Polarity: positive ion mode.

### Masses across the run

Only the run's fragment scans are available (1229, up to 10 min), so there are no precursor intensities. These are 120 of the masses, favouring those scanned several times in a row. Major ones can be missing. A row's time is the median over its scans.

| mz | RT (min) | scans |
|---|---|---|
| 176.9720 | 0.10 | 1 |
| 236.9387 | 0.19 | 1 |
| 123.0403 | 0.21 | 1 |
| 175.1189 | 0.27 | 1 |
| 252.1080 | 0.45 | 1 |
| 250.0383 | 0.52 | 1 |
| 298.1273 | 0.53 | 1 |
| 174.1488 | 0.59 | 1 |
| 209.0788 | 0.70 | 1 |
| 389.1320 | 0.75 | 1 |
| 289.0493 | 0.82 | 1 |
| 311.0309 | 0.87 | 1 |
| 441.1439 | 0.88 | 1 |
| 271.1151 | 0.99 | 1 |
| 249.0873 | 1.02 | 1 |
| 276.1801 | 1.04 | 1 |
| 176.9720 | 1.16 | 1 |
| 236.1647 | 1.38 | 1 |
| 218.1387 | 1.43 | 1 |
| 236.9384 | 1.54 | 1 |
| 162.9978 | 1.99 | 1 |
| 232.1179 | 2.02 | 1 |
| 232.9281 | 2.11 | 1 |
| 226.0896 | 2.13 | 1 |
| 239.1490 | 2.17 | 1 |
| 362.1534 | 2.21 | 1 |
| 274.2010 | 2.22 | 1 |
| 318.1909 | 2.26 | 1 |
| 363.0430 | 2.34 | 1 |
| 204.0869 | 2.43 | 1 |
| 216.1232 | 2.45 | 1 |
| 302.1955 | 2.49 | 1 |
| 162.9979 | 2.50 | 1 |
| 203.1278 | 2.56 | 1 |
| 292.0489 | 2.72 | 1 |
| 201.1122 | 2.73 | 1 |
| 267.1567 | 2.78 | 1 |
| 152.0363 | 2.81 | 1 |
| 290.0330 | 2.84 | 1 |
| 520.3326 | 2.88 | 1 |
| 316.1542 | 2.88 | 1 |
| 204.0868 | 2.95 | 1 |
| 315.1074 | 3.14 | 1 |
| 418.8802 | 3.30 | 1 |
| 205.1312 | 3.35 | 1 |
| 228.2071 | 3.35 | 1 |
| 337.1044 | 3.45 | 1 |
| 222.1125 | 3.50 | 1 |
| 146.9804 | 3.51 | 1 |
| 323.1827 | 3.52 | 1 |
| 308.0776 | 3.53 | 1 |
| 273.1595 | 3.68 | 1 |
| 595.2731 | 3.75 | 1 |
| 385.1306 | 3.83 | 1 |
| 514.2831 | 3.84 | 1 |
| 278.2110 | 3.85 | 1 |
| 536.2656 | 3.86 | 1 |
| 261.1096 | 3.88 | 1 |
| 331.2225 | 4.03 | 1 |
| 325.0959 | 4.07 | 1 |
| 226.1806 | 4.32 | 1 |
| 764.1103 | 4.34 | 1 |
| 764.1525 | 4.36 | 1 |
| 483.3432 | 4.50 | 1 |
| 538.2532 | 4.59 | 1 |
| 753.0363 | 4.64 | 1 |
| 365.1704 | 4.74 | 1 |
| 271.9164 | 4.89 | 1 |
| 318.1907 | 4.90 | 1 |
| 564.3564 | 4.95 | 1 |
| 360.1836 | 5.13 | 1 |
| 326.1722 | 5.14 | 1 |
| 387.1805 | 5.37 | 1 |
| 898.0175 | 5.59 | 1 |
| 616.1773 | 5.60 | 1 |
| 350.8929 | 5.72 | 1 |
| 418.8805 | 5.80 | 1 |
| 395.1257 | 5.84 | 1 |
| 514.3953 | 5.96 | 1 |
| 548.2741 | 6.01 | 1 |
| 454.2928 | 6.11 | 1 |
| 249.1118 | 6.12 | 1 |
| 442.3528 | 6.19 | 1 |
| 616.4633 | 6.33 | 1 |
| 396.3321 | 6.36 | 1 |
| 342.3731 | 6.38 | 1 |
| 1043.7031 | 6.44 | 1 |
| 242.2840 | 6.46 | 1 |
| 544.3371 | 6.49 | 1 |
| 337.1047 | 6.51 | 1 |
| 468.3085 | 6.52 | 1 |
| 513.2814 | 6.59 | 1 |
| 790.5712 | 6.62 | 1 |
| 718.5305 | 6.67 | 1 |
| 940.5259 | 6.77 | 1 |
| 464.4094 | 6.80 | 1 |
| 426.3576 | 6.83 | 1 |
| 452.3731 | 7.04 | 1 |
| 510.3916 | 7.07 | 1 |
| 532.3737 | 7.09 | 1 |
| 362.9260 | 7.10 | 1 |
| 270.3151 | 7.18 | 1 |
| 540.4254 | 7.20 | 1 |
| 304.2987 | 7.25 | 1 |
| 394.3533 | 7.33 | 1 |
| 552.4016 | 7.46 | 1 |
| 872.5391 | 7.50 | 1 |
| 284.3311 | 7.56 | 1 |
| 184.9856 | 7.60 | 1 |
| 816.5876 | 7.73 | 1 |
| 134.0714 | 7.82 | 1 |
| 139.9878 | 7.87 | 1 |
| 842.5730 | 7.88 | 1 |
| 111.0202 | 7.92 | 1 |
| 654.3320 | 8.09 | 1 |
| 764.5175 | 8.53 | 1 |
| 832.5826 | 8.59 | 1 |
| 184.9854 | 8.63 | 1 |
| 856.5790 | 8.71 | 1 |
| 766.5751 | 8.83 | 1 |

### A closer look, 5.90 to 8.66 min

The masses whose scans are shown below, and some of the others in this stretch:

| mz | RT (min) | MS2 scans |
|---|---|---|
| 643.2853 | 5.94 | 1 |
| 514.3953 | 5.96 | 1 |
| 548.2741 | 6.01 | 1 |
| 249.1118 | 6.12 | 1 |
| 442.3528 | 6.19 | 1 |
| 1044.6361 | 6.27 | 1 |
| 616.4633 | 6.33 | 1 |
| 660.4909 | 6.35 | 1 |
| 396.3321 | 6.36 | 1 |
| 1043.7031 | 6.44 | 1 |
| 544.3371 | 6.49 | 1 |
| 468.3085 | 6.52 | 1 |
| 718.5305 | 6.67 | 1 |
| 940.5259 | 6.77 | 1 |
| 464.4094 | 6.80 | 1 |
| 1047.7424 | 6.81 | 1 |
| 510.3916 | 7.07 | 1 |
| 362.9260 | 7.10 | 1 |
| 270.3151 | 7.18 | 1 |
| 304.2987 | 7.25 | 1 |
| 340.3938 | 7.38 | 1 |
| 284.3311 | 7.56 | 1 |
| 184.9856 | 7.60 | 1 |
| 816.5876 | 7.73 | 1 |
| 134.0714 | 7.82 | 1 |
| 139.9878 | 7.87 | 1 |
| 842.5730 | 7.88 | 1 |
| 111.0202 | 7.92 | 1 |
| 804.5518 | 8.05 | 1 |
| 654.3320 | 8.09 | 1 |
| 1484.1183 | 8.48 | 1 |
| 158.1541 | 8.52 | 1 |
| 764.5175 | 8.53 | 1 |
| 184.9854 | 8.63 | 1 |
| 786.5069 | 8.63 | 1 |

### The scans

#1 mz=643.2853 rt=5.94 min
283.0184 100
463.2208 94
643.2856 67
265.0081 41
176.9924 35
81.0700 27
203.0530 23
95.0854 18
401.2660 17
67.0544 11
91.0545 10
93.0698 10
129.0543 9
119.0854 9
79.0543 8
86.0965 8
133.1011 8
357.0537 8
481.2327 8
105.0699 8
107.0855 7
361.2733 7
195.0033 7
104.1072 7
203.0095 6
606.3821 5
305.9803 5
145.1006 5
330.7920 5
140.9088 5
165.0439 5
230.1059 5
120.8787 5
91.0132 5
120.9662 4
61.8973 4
Lipid LPI 20:4 (C29H49O12P, [M+Na]+); chains and positions are not fixed. Confidence 0.90.
Fragment ions: m/z 67.0544 C5H7+; m/z 79.0543 C6H7+; m/z 81.0700 C6H9+; m/z 91.0545 C7H7+; m/z 93.0698 C7H9+; m/z 95.0854 C7H11+; m/z 105.0699 C8H9+; m/z 107.0855 C8H11+; m/z 119.0854 C9H11+; m/z 129.0543 C6H9O3+; m/z 133.1011 C10H13+; m/z 145.1006 C11H13+; m/z 176.9924 C3H7NaO5P+; m/z 195.0033 C3H9NaO6P+; m/z 203.0530 C6H12NaO6+; m/z 265.0081 C6H11NaO8P+; m/z 283.0184 C6H13NaO9P+; m/z 361.2733 C23H37O3+; m/z 463.2208 C23H37NaO6P+; m/z 481.2327 C23H39NaO7P+; m/z 643.2856 C29H49NaO12P+ precursor

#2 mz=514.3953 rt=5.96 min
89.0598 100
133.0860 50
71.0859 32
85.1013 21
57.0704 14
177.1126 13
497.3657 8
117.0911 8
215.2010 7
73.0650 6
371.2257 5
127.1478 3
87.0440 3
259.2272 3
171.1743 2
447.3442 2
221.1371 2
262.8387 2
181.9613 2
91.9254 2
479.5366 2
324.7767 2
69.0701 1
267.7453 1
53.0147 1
C25H56NO9+; most likely C25H52O9 as [M+NH4]+. No structure assigned. Confidence 0.95. Class: Organooxygen compounds.
Ranked candidates for C25H52O9 [M+NH4]+: CCCCCCCCCOCCOCCOCCOCCOCCOCCOCCOCCO (0.46); CC(C)CCCCCCOCCOCCOCCOCCOCCOCCOCCOCCO (in silico) (0.03); not listed (0.51)
Fragment ions: m/z 57.0704 C4H9+; m/z 71.0859 C5H11+; m/z 73.0650 C4H9O+; m/z 85.1013 C6H13+; m/z 89.0598 C4H9O2+; m/z 117.0911 C6H13O2+; m/z 133.0860 C6H13O3+; m/z 177.1126 C8H17O4+; m/z 215.2010 C13H27O2+

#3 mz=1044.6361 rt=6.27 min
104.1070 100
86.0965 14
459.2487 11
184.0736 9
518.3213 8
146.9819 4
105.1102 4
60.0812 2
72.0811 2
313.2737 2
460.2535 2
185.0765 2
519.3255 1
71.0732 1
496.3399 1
Low-mass fragments fit 104.1070 C5H14NO+, 86.0965 C5H12N+. Possible markers: 104.1070 (choline). Formula: undetermined. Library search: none.

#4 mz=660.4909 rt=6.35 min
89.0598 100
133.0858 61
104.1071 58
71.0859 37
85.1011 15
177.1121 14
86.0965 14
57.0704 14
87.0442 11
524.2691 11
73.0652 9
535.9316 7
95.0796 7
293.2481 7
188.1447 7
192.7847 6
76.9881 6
Ion formula C32H70NO12+; adduct and structure open. Confidence 1.00. Class: Organooxygen compounds.
Fragment ions: m/z 57.0704 C4H9+; m/z 71.0859 C5H11+; m/z 73.0652 C4H9O+; m/z 85.1011 C6H13+; m/z 87.0442 C4H7O2+; m/z 89.0598 C4H9O2+; m/z 133.0858 C6H13O3+; m/z 177.1121 C8H17O4+; m/z 293.2481 C19H33O2+

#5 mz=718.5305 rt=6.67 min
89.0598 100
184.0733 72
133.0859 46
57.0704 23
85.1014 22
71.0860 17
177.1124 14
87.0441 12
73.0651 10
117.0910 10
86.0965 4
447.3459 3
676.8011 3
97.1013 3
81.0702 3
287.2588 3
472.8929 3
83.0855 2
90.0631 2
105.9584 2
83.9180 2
Low-mass fragments fit 133.0859 C6H13O3+, 117.0910 C6H13O2+, 89.0598 C4H9O2+, 87.0441 C4H7O2+, 85.1014 C6H13+, 73.0651 C4H9O+, 71.0860 C5H11+, 57.0704 C4H9+. Possible markers: 133.0859 (polyethylene glycol unit), 89.0598 (polyethylene glycol unit). Formula: undetermined. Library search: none.

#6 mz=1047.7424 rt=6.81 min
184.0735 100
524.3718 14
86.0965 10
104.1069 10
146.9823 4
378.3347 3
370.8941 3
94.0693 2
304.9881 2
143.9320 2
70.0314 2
Low-mass fragments fit 104.1069 C5H14NO+, 86.0965 C5H12N+. Formula: undetermined. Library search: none.

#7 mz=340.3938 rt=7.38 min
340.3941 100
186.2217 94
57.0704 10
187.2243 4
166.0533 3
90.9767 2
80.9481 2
Ion formula C23H50N+; adduct and structure open. Confidence 1.00.
Fragment ions: m/z 57.0704 C4H9+; m/z 186.2217 C12H28N+; m/z 340.3941 C23H50N+ precursor

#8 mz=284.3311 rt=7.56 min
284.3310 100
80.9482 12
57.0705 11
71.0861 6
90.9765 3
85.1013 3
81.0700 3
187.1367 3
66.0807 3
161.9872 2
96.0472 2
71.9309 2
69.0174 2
Low-mass fragments fit 85.1013 C6H13+, 81.0700 C6H9+, 71.0861 C5H11+, 57.0705 C4H9+. Formula: undetermined. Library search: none.

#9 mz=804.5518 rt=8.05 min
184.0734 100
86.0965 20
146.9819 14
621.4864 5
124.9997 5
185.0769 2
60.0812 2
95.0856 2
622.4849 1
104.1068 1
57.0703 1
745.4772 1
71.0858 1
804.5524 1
C46H79NO8P+; most likely C46H78NO8P as [M+H]+. No structure assigned. Confidence 0.97. Class: Glycerophospholipids.
Fragment ions: m/z 86.0965 C5H12N+; m/z 124.9997 C2H6O4P+; m/z 184.0734 C5H15NO4P+; m/z 804.5524 C46H79NO8P+ precursor

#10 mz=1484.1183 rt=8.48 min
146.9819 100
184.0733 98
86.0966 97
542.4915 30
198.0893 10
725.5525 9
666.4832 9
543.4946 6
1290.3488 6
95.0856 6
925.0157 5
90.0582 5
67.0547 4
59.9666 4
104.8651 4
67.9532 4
Low-mass fragments fit 95.0856 C7H11+, 86.0966 C5H12N+. Formula: undetermined. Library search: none.

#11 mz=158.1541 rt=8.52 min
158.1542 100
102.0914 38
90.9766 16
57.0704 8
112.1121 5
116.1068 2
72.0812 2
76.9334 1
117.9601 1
C9H20NO+; most likely C9H19NO as [M+H]+. No structure assigned. Confidence 0.89.
Fragment ions: m/z 57.0704 C4H9+; m/z 72.0812 C4H10N+; m/z 102.0914 C5H12NO+; m/z 112.1121 C7H14N+; m/z 116.1068 C6H14NO+; m/z 158.1542 C9H20NO+ precursor

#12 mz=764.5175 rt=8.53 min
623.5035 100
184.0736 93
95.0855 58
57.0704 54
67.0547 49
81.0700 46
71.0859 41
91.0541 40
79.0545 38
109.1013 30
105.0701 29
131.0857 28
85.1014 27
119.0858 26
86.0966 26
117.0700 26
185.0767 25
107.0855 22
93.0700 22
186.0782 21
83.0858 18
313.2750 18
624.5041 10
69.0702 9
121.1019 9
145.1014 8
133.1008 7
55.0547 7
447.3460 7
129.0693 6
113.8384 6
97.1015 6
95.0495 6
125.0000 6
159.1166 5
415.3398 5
Low-mass fragments fit 159.1166 C12H15+, 145.1014 C11H13+, 133.1008 C10H13+, 131.0857 C10H11+, 129.0693 C10H9+, 119.0858 C9H11+, 117.0700 C9H9+, 109.1013 C8H13+, 107.0855 C8H11+, 105.0701 C8H9+, 97.1015 C7H13+, 95.0855 C7H11+, 95.0495 C6H7O+, 93.0700 C7H9+, 91.0541 C7H7+, 86.0966 C5H12N+, 85.1014 C6H13+, 83.0858 C6H11+, 81.0700 C6H9+, 79.0545 C6H7+, 71.0859 C5H11+, 69.0702 C5H9+, 67.0547 C5H7+, 57.0704 C4H9+, 55.0547 C4H7+. Possible markers: 91.0541 (benzyl or tropylium). Formula: undetermined. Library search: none.

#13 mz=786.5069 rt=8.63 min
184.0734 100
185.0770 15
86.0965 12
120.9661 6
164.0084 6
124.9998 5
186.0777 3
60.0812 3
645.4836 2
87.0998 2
Level 4: C45H73NO8P+.
Fragment ions: m/z 86.0965 C5H12N+; m/z 124.9998 C2H6O4P+; m/z 184.0734 C5H15NO4P+

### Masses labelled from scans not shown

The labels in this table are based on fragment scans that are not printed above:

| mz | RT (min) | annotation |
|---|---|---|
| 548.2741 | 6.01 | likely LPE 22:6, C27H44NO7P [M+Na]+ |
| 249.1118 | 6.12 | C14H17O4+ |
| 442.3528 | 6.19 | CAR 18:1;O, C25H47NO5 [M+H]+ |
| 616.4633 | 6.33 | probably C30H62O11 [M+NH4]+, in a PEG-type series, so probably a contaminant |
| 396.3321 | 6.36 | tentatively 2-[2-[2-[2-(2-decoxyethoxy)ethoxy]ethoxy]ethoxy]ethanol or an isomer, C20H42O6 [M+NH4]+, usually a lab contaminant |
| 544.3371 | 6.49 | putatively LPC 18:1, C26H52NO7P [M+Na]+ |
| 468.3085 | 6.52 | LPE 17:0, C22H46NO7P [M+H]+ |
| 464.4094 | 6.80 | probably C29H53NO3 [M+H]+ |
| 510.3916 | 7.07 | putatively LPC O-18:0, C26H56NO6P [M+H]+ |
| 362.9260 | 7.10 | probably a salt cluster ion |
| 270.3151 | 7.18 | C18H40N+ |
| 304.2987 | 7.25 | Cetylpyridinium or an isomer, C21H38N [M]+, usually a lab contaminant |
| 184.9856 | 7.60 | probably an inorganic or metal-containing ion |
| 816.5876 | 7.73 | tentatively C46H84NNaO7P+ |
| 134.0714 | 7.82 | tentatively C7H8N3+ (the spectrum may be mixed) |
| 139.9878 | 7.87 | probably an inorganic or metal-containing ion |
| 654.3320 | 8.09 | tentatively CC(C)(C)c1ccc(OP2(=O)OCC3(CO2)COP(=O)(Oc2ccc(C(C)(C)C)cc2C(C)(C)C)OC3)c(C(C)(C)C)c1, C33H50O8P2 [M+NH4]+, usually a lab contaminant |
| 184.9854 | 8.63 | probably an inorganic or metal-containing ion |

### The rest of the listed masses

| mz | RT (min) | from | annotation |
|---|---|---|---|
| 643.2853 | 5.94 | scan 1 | LPI 20:4, C29H49O12P [M+Na]+ |
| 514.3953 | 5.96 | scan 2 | probably C25H52O9 [M+NH4]+ |
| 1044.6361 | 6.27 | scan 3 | unassigned |
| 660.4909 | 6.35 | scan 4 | C32H70NO12+, in a PEG-type series, so probably a contaminant |
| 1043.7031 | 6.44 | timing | probably [2M+H]+ of the molecule that gives 544.3371 (putatively LPC 18:1) |
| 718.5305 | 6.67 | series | likely an ethoxylated polymer, one of a series with steps of C2H4O |
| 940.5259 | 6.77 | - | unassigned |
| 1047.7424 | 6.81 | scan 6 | unassigned |
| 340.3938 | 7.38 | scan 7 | C23H50N+ |
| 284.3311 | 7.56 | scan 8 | unassigned |
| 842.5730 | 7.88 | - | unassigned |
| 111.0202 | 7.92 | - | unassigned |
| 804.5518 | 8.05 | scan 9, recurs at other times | probably C46H78NO8P [M+H]+ (perhaps background, or a peak's tail) |
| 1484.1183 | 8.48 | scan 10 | unassigned |
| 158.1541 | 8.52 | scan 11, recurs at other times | probably C9H19NO [M+H]+ (perhaps background, or a peak's tail) |
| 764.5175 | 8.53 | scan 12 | unassigned |
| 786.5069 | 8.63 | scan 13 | C45H73NO8P+ |

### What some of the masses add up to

- At 6.49 min, 2 masses probably come from one molecule, putatively LPC 18:1 (C26H52NO7P): 544.3371 [M+Na]+ and 1043.7031 [2M+H]+.